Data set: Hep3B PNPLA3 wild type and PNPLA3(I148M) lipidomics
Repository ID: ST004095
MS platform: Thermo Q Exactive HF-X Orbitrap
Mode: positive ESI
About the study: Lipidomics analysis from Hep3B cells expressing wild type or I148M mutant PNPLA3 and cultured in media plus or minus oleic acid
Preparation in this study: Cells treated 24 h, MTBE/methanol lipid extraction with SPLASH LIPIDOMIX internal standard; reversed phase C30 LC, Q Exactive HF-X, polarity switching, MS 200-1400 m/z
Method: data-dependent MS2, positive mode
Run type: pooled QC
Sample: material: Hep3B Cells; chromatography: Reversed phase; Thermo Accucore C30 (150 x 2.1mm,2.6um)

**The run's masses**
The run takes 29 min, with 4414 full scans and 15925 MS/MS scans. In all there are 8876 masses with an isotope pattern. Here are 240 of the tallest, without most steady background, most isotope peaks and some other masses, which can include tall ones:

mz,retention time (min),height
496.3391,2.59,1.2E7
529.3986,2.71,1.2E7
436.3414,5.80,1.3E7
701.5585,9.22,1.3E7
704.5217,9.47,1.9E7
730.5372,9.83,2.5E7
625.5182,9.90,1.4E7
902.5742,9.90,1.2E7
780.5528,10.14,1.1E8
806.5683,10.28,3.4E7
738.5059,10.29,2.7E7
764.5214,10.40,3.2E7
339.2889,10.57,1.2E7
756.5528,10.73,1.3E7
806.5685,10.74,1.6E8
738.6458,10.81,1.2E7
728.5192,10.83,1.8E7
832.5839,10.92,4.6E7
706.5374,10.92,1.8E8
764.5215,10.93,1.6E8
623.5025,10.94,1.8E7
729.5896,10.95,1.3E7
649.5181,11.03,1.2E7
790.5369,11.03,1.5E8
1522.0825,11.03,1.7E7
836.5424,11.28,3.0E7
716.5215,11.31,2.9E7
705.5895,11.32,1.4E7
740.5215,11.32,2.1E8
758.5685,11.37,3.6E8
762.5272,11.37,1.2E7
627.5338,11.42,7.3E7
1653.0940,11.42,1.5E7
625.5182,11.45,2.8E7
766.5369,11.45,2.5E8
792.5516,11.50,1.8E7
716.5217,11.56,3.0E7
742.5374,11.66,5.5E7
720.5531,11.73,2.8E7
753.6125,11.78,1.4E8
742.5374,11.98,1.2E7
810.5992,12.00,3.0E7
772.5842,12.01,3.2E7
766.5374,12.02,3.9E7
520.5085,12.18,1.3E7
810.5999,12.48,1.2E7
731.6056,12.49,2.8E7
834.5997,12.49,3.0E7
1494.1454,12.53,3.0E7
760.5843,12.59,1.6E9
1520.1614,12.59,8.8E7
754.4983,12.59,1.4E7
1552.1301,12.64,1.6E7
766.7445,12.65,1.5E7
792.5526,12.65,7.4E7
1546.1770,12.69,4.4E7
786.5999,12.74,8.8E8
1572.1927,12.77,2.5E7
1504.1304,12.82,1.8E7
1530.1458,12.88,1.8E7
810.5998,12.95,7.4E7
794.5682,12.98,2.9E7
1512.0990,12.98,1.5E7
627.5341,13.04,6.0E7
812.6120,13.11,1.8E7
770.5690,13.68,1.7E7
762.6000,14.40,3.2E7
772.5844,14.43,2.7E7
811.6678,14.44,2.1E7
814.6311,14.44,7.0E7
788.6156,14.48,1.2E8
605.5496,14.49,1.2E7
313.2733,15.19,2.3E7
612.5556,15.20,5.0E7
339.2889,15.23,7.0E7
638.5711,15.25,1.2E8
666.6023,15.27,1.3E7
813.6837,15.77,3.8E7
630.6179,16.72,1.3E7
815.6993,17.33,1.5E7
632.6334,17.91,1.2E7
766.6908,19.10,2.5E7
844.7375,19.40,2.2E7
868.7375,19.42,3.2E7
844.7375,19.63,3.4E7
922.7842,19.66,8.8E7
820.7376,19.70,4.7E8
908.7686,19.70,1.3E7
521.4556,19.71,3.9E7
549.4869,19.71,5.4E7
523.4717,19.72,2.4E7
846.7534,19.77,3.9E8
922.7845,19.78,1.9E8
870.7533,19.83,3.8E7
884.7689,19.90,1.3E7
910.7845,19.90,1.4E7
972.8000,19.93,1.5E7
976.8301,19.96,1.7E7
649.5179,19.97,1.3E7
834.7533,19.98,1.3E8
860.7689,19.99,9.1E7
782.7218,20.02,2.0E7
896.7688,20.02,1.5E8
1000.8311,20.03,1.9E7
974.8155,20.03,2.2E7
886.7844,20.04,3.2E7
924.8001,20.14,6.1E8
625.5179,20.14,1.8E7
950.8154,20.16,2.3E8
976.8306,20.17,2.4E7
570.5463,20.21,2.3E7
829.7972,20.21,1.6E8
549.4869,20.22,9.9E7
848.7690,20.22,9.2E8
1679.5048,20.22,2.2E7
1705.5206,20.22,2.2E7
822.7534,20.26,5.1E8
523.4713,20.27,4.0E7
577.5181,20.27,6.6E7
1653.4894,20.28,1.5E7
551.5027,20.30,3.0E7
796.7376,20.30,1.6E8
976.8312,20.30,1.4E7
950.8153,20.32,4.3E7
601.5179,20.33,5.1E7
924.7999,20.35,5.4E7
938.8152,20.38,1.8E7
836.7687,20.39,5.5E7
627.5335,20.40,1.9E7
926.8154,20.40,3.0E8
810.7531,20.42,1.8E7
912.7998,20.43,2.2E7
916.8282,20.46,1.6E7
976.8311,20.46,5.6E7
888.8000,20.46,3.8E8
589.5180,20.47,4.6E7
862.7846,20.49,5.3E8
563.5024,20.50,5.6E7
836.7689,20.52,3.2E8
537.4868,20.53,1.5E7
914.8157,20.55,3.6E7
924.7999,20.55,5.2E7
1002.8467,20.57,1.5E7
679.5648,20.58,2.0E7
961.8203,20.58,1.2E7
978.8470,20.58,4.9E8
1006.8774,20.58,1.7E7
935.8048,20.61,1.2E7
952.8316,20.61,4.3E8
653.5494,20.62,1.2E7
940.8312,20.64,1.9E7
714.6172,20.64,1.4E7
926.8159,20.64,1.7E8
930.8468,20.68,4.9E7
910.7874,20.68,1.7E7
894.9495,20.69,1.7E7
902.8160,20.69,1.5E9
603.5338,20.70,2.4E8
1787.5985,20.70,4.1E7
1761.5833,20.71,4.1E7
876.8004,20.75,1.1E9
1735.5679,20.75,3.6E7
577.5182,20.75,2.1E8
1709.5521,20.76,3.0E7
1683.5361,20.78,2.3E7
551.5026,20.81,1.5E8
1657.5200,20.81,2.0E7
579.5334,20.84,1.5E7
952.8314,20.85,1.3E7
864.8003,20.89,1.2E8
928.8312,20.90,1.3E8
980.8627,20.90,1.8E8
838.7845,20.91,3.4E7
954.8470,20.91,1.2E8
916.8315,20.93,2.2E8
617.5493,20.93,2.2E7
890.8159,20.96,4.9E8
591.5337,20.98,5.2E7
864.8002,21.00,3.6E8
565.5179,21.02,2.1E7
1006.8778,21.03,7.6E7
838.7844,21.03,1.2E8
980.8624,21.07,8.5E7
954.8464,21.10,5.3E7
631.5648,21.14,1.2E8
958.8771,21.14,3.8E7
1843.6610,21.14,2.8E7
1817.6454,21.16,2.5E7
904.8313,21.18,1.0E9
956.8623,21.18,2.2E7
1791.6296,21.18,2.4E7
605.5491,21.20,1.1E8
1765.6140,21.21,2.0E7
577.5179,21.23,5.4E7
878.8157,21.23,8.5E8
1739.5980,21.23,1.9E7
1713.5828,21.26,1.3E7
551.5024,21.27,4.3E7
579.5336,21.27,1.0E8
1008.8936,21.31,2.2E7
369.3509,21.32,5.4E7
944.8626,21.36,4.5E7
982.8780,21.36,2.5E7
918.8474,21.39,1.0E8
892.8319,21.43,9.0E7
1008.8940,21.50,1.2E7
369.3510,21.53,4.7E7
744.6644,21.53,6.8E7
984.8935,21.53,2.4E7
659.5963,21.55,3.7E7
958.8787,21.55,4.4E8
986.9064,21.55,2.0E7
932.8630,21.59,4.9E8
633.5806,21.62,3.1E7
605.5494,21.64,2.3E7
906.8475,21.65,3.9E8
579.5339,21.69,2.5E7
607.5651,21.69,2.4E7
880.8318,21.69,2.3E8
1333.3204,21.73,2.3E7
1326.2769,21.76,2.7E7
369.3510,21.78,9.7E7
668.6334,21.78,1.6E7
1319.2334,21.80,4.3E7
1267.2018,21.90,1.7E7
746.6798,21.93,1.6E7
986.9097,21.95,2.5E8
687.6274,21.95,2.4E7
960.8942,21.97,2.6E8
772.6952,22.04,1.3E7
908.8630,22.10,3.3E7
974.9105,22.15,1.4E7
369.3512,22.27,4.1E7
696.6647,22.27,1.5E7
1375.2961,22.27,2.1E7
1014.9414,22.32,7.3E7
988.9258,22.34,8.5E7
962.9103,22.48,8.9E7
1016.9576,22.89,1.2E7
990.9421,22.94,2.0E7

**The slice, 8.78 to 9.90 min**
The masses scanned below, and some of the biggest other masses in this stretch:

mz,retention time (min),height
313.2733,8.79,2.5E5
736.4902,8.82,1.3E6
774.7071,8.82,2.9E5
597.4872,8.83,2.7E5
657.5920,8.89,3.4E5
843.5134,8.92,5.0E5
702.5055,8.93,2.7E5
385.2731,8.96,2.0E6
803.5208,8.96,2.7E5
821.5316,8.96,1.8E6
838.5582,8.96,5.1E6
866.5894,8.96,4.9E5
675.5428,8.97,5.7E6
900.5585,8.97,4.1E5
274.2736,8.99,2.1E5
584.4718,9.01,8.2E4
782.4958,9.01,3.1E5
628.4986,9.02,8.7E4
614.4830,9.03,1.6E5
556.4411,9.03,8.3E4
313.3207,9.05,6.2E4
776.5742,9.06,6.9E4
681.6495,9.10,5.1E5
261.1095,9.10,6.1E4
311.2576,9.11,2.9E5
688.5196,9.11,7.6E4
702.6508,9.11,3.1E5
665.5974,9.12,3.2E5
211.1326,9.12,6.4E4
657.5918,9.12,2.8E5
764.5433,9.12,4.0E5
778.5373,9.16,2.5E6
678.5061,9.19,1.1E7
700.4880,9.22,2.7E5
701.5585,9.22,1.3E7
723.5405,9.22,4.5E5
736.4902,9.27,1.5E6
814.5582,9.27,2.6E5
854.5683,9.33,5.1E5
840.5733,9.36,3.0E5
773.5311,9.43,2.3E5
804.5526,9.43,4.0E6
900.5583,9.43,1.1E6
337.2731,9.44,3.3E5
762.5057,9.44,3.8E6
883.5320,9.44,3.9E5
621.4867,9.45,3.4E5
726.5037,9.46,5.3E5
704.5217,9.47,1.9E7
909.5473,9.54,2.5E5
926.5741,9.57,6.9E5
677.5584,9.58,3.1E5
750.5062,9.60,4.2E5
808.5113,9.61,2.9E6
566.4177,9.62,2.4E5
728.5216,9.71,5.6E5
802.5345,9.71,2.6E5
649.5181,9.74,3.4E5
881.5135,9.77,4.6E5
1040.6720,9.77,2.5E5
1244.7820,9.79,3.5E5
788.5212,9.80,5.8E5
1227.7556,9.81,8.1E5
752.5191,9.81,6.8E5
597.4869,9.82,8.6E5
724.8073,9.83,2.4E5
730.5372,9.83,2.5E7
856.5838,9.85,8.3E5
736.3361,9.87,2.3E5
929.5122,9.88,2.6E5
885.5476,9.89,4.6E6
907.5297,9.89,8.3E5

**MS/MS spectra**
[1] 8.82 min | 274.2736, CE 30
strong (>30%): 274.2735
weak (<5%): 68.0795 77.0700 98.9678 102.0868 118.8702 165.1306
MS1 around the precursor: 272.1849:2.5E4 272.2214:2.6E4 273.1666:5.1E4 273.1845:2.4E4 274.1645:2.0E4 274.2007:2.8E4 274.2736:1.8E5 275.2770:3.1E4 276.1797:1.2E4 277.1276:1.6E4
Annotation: Best ion formula, uncertain: C16H36NO2+.

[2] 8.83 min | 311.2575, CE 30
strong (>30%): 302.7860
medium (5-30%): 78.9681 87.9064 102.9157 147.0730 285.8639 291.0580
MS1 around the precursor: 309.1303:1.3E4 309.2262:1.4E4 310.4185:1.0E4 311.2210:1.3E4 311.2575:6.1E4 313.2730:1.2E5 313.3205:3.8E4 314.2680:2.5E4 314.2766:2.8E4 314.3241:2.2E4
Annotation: Best ion formula, uncertain: C19H35O3+. This scan alone may not settle the call. Some main peaks are unassigned, so the spectrum may be mixed.

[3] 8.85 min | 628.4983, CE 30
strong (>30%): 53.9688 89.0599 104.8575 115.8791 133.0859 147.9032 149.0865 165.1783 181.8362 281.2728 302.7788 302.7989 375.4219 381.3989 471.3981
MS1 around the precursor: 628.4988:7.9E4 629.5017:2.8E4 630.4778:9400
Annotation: Best ion formula, uncertain: C32H70NO10+. This scan alone may not settle the call. Some main peaks are unassigned, so the spectrum may be mixed.

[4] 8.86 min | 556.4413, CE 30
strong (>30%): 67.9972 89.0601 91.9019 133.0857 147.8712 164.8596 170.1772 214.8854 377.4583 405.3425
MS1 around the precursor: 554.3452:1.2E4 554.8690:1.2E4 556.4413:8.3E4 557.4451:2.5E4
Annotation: C28H62NO9+; most likely C28H58O9 as [M+NH4]+. No structure assigned. Some main peaks are unassigned, so the spectrum may be mixed.

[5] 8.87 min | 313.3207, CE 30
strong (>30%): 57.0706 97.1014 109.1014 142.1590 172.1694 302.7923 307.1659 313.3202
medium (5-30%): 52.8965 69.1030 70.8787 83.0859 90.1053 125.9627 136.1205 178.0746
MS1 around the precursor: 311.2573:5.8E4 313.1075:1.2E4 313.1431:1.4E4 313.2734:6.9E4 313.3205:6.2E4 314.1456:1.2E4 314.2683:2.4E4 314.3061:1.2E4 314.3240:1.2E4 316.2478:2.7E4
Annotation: Best ion formula, uncertain: C19H41N2O+. The call may need more than this one scan. The spectrum may be mixed.

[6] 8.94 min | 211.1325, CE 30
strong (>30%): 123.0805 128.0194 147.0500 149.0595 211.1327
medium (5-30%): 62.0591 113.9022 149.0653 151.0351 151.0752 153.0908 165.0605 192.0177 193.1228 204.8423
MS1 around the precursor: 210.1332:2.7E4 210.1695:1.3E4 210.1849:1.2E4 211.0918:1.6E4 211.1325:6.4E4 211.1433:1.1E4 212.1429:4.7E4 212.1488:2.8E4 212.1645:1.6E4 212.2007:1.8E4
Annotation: Best ion formula, uncertain: C12H19O3+.

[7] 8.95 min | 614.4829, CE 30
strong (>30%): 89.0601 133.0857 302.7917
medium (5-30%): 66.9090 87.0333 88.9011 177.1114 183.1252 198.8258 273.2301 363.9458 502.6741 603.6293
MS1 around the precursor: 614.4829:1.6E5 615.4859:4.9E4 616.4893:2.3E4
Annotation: C31H68NO10+; most likely C31H64O10 as [M+NH4]+. No structure assigned. Some main peaks are unassigned, so the spectrum may be mixed.

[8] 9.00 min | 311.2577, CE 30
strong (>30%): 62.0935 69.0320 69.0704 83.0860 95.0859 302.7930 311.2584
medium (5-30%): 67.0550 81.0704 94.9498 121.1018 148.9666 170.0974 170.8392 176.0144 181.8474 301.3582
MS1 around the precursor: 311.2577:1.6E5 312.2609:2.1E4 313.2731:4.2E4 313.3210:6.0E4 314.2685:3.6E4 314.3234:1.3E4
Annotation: Best ion formula, uncertain: C19H35O3+.

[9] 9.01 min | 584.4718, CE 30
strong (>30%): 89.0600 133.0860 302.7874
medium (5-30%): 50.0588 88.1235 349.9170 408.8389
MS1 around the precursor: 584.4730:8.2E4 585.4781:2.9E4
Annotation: No formula scored well. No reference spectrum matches.

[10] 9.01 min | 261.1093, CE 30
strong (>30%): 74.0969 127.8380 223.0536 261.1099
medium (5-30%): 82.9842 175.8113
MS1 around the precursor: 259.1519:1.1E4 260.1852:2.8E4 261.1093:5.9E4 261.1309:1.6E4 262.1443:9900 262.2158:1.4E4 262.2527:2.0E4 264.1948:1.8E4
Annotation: Best ion formula, uncertain: C10H22KO5+. This ion alone may not settle the call. Some main peaks are unassigned, so the spectrum may be mixed.

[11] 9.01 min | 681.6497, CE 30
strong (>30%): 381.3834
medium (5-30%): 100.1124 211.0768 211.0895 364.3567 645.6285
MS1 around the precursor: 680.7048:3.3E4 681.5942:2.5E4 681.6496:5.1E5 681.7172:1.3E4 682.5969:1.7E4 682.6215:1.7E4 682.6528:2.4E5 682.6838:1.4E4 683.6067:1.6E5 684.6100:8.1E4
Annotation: Composition C42H85N2O4+; not identified further.

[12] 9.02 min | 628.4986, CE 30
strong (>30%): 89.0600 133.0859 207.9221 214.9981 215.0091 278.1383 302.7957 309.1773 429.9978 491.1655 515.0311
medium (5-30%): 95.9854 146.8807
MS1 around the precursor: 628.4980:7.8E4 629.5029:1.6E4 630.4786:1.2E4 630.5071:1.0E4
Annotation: Best ion formula, uncertain: C32H70NO10+. Some main peaks are unassigned, so the spectrum may be mixed.

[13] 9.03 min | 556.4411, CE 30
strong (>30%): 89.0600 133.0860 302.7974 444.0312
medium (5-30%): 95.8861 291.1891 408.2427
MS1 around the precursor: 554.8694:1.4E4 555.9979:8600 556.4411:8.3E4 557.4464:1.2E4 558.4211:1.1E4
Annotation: Best ion formula, uncertain: C28H62NO9+. Some main peaks are unassigned, so the spectrum may be mixed.

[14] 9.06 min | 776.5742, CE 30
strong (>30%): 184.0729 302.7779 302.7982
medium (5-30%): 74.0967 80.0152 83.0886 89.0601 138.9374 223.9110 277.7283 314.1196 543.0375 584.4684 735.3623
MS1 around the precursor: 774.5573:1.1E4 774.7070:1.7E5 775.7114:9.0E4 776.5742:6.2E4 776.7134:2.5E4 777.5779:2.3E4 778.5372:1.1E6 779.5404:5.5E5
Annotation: No formula scored well. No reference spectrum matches.

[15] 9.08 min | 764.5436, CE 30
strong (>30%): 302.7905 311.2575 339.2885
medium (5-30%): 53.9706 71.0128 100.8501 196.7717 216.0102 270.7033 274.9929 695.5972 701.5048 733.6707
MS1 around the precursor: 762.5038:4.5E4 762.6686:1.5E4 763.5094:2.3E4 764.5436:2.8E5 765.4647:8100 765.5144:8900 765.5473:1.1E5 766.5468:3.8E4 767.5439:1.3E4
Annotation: Best ion formula, uncertain: C40H79NO10P+. This scan alone may not settle the call.

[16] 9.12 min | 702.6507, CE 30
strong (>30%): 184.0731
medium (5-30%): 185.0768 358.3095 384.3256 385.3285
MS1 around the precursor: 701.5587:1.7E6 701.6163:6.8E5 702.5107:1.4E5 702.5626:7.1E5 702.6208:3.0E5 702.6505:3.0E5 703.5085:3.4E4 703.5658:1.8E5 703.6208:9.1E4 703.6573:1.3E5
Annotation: Formula candidates: C42H89NO4P+ 0.38. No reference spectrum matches. The spectrum may be mixed.

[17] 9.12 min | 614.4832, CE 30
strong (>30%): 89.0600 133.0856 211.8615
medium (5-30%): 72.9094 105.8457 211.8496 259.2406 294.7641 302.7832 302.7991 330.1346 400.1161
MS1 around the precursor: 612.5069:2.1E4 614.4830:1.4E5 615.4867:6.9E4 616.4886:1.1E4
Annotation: Best ion formula, uncertain: C31H68NO10+. This scan alone may not settle the call. Some main peaks are unassigned, so the spectrum may be mixed.

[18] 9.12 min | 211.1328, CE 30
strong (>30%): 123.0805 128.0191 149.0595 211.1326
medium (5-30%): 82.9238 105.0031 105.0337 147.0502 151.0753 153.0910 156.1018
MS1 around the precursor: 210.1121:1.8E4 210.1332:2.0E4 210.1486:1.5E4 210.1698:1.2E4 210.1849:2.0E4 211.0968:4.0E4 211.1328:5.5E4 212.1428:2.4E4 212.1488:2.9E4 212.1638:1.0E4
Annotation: C12H19O3+; most likely C12H18O3 as [M+H]+. No structure assigned. Confidence 0.80.
Peak assignments: 105.0337: C7H5O+ | 123.0805: C8H11O+ (loss of C4H8O2) | 149.0595: C9H9O2+ | 151.0753: C9H11O2+ (loss of C3H8O) | 153.0910: C9H13O2+ (loss of C3H6O) | 211.1326: precursor

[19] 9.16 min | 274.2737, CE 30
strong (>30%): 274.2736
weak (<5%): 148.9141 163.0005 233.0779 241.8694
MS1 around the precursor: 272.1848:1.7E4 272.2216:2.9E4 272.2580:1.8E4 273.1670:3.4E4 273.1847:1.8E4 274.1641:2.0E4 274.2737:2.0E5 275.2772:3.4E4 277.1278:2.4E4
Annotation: Best ion formula, uncertain: C16H36NO2+. This scan alone may not settle the call.

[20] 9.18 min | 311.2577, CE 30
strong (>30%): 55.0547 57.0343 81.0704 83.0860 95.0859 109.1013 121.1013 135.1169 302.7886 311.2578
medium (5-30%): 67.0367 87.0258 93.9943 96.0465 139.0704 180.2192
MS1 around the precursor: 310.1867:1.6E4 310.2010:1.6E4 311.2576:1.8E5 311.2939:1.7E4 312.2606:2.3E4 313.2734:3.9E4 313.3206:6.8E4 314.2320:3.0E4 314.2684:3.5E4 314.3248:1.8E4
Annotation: Composition C19H35O3+; not identified further. May be an in-source fragment. Confidence 0.93.
Peak assignments: 55.0547: C4H7+ | 57.0343: C3H5O+ | 81.0704: C6H9+ | 83.0860: C6H11+ | 95.0859: C7H11+ | 109.1013: C8H13+ | 121.1013: C9H13+ | 135.1169: C10H15+ | 311.2578: precursor

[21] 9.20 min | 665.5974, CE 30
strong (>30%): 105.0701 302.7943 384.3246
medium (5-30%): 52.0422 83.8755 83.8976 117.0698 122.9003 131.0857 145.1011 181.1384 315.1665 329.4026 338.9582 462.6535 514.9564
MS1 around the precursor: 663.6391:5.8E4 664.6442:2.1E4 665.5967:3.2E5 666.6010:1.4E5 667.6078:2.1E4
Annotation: No formula scored well. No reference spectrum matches.

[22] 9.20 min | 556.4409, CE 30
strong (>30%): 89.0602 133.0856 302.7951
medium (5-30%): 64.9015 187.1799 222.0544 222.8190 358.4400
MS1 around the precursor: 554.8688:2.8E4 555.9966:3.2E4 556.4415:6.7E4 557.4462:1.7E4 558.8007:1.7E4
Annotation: C28H62NO9+; most likely C28H58O9 as [M+NH4]+. No structure assigned. Some main peaks are unassigned, so the spectrum may be mixed.

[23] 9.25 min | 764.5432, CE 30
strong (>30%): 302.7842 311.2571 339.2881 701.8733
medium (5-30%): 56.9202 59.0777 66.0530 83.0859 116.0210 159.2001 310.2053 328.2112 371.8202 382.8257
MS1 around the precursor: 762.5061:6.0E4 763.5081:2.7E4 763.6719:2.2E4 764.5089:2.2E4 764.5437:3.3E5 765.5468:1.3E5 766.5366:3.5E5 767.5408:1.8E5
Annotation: Best ion formula, uncertain: C40H79NO10P+. Some main peaks are unassigned, so the spectrum may be mixed.

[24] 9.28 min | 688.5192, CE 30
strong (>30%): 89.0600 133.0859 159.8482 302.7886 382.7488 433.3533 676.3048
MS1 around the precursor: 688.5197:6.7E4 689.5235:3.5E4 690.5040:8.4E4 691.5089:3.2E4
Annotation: Best ion formula, uncertain: C34H74NO12+. Some main peaks are unassigned, so the spectrum may be mixed.

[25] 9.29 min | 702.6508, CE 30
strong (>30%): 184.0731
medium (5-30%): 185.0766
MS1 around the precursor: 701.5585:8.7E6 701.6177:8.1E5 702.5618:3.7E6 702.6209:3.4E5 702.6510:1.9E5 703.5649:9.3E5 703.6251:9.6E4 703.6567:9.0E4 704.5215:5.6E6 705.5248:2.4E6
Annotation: Formula candidates: C42H89NO4P+ 0.21. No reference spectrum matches. The spectrum may be mixed.

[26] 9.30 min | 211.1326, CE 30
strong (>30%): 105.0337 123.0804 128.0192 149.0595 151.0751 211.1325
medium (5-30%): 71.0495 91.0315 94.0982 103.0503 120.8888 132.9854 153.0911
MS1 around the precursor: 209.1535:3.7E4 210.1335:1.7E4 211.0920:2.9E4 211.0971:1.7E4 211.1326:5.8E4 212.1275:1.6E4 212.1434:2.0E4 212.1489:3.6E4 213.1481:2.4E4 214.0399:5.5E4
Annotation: Best ion formula, uncertain: C12H19O3+. Confidence 0.80.
Peak assignments: 71.0495: C4H7O+ | 105.0337: C7H5O+ | 123.0804: C8H11O+ (loss of C4H8O2) | 149.0595: C9H9O2+ | 151.0751: C9H11O2+ (loss of C3H8O) | 153.0911: C9H13O2+ (loss of C3H6O) | 211.1325: precursor

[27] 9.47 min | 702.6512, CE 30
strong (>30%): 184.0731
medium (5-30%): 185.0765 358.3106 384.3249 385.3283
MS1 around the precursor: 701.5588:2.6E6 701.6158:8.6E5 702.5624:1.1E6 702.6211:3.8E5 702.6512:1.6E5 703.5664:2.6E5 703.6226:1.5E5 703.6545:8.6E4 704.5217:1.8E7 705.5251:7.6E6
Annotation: Formula candidates: C42H89NO4P+ 0.48. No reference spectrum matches. The spectrum may be mixed.

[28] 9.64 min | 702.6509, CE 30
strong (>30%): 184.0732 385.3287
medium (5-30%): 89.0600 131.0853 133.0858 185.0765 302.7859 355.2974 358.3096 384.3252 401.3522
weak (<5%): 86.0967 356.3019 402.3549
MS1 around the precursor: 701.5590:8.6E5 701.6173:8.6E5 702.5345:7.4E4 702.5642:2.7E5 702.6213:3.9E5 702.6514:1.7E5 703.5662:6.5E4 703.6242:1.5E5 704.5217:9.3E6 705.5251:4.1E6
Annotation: No formula scored well. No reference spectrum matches. The spectrum may be mixed.

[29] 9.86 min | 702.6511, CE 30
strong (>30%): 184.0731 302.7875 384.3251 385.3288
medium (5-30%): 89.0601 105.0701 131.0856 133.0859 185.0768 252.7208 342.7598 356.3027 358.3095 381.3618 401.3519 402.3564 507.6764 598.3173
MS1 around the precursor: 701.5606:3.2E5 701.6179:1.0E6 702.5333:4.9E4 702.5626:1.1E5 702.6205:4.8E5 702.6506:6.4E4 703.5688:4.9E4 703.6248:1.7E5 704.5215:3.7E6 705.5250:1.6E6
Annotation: No formula scored well. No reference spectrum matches. The spectrum may be mixed.

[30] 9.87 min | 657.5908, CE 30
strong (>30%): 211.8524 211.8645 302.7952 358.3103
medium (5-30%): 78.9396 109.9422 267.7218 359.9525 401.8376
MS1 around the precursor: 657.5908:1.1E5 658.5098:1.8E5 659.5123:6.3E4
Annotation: Reads as inorganic or metal-containing ion. Confidence 0.65.

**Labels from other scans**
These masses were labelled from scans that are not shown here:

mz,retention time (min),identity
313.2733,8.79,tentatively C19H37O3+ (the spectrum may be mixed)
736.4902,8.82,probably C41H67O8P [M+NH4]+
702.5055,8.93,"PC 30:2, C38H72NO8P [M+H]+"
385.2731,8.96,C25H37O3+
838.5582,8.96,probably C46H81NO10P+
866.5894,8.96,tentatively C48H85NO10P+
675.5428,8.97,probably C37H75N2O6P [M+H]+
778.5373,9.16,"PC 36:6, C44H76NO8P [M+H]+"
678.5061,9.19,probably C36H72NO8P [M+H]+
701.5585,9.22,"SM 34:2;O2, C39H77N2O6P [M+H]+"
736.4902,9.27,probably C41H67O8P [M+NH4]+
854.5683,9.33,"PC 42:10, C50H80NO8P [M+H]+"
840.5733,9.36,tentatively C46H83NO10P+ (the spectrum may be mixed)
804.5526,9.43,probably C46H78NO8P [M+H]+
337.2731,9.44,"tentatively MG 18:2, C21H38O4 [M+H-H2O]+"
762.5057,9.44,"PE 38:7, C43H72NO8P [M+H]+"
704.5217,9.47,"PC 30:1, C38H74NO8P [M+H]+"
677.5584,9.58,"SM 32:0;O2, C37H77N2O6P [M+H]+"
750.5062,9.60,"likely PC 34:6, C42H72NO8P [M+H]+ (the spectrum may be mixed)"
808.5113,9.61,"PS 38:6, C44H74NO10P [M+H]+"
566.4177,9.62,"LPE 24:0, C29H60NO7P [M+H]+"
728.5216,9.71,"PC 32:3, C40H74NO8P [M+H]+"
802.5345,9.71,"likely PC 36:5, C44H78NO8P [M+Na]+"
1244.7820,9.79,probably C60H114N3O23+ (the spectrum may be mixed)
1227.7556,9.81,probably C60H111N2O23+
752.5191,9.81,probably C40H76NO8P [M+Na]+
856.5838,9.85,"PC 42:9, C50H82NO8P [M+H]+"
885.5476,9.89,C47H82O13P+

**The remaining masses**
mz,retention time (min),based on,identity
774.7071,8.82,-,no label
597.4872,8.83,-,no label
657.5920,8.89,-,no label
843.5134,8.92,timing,probably [M+Na]+ of the molecule that gives 838.5582 (C46H77O10P)
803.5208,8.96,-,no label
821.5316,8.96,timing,probably [M+H]+ of the molecule that gives 838.5582 (C46H77O10P)
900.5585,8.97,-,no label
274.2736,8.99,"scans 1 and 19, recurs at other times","tentatively C16H36NO2+ (perhaps background, or a peak's tail)"
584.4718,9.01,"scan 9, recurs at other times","no label (perhaps background, or a peak's tail)"
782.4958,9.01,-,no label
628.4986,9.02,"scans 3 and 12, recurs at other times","tentatively C32H70NO10+ (the spectrum may be mixed) (perhaps background, or a peak's tail)"
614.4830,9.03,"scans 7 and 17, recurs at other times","probably C31H64O10 [M+NH4]+ (the spectrum may be mixed) (perhaps background, or a peak's tail)"
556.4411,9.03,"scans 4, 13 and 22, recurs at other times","probably C28H58O9 [M+NH4]+ (the spectrum may be mixed) (perhaps background, or a peak's tail)"
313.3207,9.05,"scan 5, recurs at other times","tentatively C19H41N2O+ (the spectrum may be mixed) (perhaps background, or a peak's tail)"
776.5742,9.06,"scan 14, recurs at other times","no label (perhaps background, or a peak's tail)"
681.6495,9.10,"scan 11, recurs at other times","probably C42H85N2O4+ (perhaps background, or a peak's tail)"
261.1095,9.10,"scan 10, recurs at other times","tentatively C10H22KO5+ (the spectrum may be mixed) (perhaps background, or a peak's tail)"
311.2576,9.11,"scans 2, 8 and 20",tentatively C19H35O3+ (the spectrum may be mixed)
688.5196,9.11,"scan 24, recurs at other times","tentatively C34H74NO12+ (the spectrum may be mixed) (perhaps background, or a peak's tail)"
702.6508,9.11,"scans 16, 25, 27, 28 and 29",no label
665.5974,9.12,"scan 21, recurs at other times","no label (perhaps background, or a peak's tail)"
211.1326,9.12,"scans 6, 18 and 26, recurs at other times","probably C12H18O3 [M+H]+ (perhaps background, or a peak's tail)"
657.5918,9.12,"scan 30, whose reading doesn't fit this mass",no label
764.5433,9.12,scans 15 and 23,tentatively C40H79NO10P+
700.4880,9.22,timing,probably [M+Na]+ of the molecule that gives 678.5061 (C36H72NO8P)
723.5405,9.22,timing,probably [M+Na]+ of the molecule that gives 701.5585 (SM 34:2;O2)
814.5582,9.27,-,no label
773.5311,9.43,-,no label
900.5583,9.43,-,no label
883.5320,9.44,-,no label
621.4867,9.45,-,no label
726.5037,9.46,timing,probably [M+Na]+ of the molecule that gives 704.5217 (PC 30:1)
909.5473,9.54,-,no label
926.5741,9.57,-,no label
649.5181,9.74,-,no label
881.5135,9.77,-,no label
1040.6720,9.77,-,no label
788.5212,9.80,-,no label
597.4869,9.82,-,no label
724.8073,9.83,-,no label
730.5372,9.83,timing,probably [M+H]+ of the molecule that gives 752.5191 (C40H76NO8P)
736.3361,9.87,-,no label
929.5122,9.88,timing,probably [M+2Na-H]+ of the molecule that gives 885.5476 (C47H81O13P)
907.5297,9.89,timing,probably [M+Na]+ of the molecule that gives 885.5476 (C47H81O13P)

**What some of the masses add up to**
- At 8.96 min, 3 masses probably come from one molecule, C46H77O10P: 838.5582 [M+NH4]+, 821.5316 [M+H]+ and 843.5134 [M+Na]+.
- At 9.19 min, 2 masses probably come from one molecule, C36H72NO8P: 678.5061 [M+H]+ and 700.4880 [M+Na]+.
- At 9.22 min, 2 masses probably come from one molecule, SM 34:2;O2 (C39H77N2O6P): 701.5585 [M+H]+ and 723.5405 [M+Na]+.
- At 9.47 min, 2 masses probably come from one molecule, PC 30:1 (C38H74NO8P): 704.5217 [M+H]+ and 726.5037 [M+Na]+.
- At 9.81 min, 2 masses probably come from one molecule, C40H76NO8P: 752.5191 [M+Na]+ and 730.5372 [M+H]+.
- At 9.89 min, 3 masses probably come from one molecule, C47H81O13P: 885.5476 [M+H]+, 907.5297 [M+Na]+ and 929.5122 [M+2Na-H]+.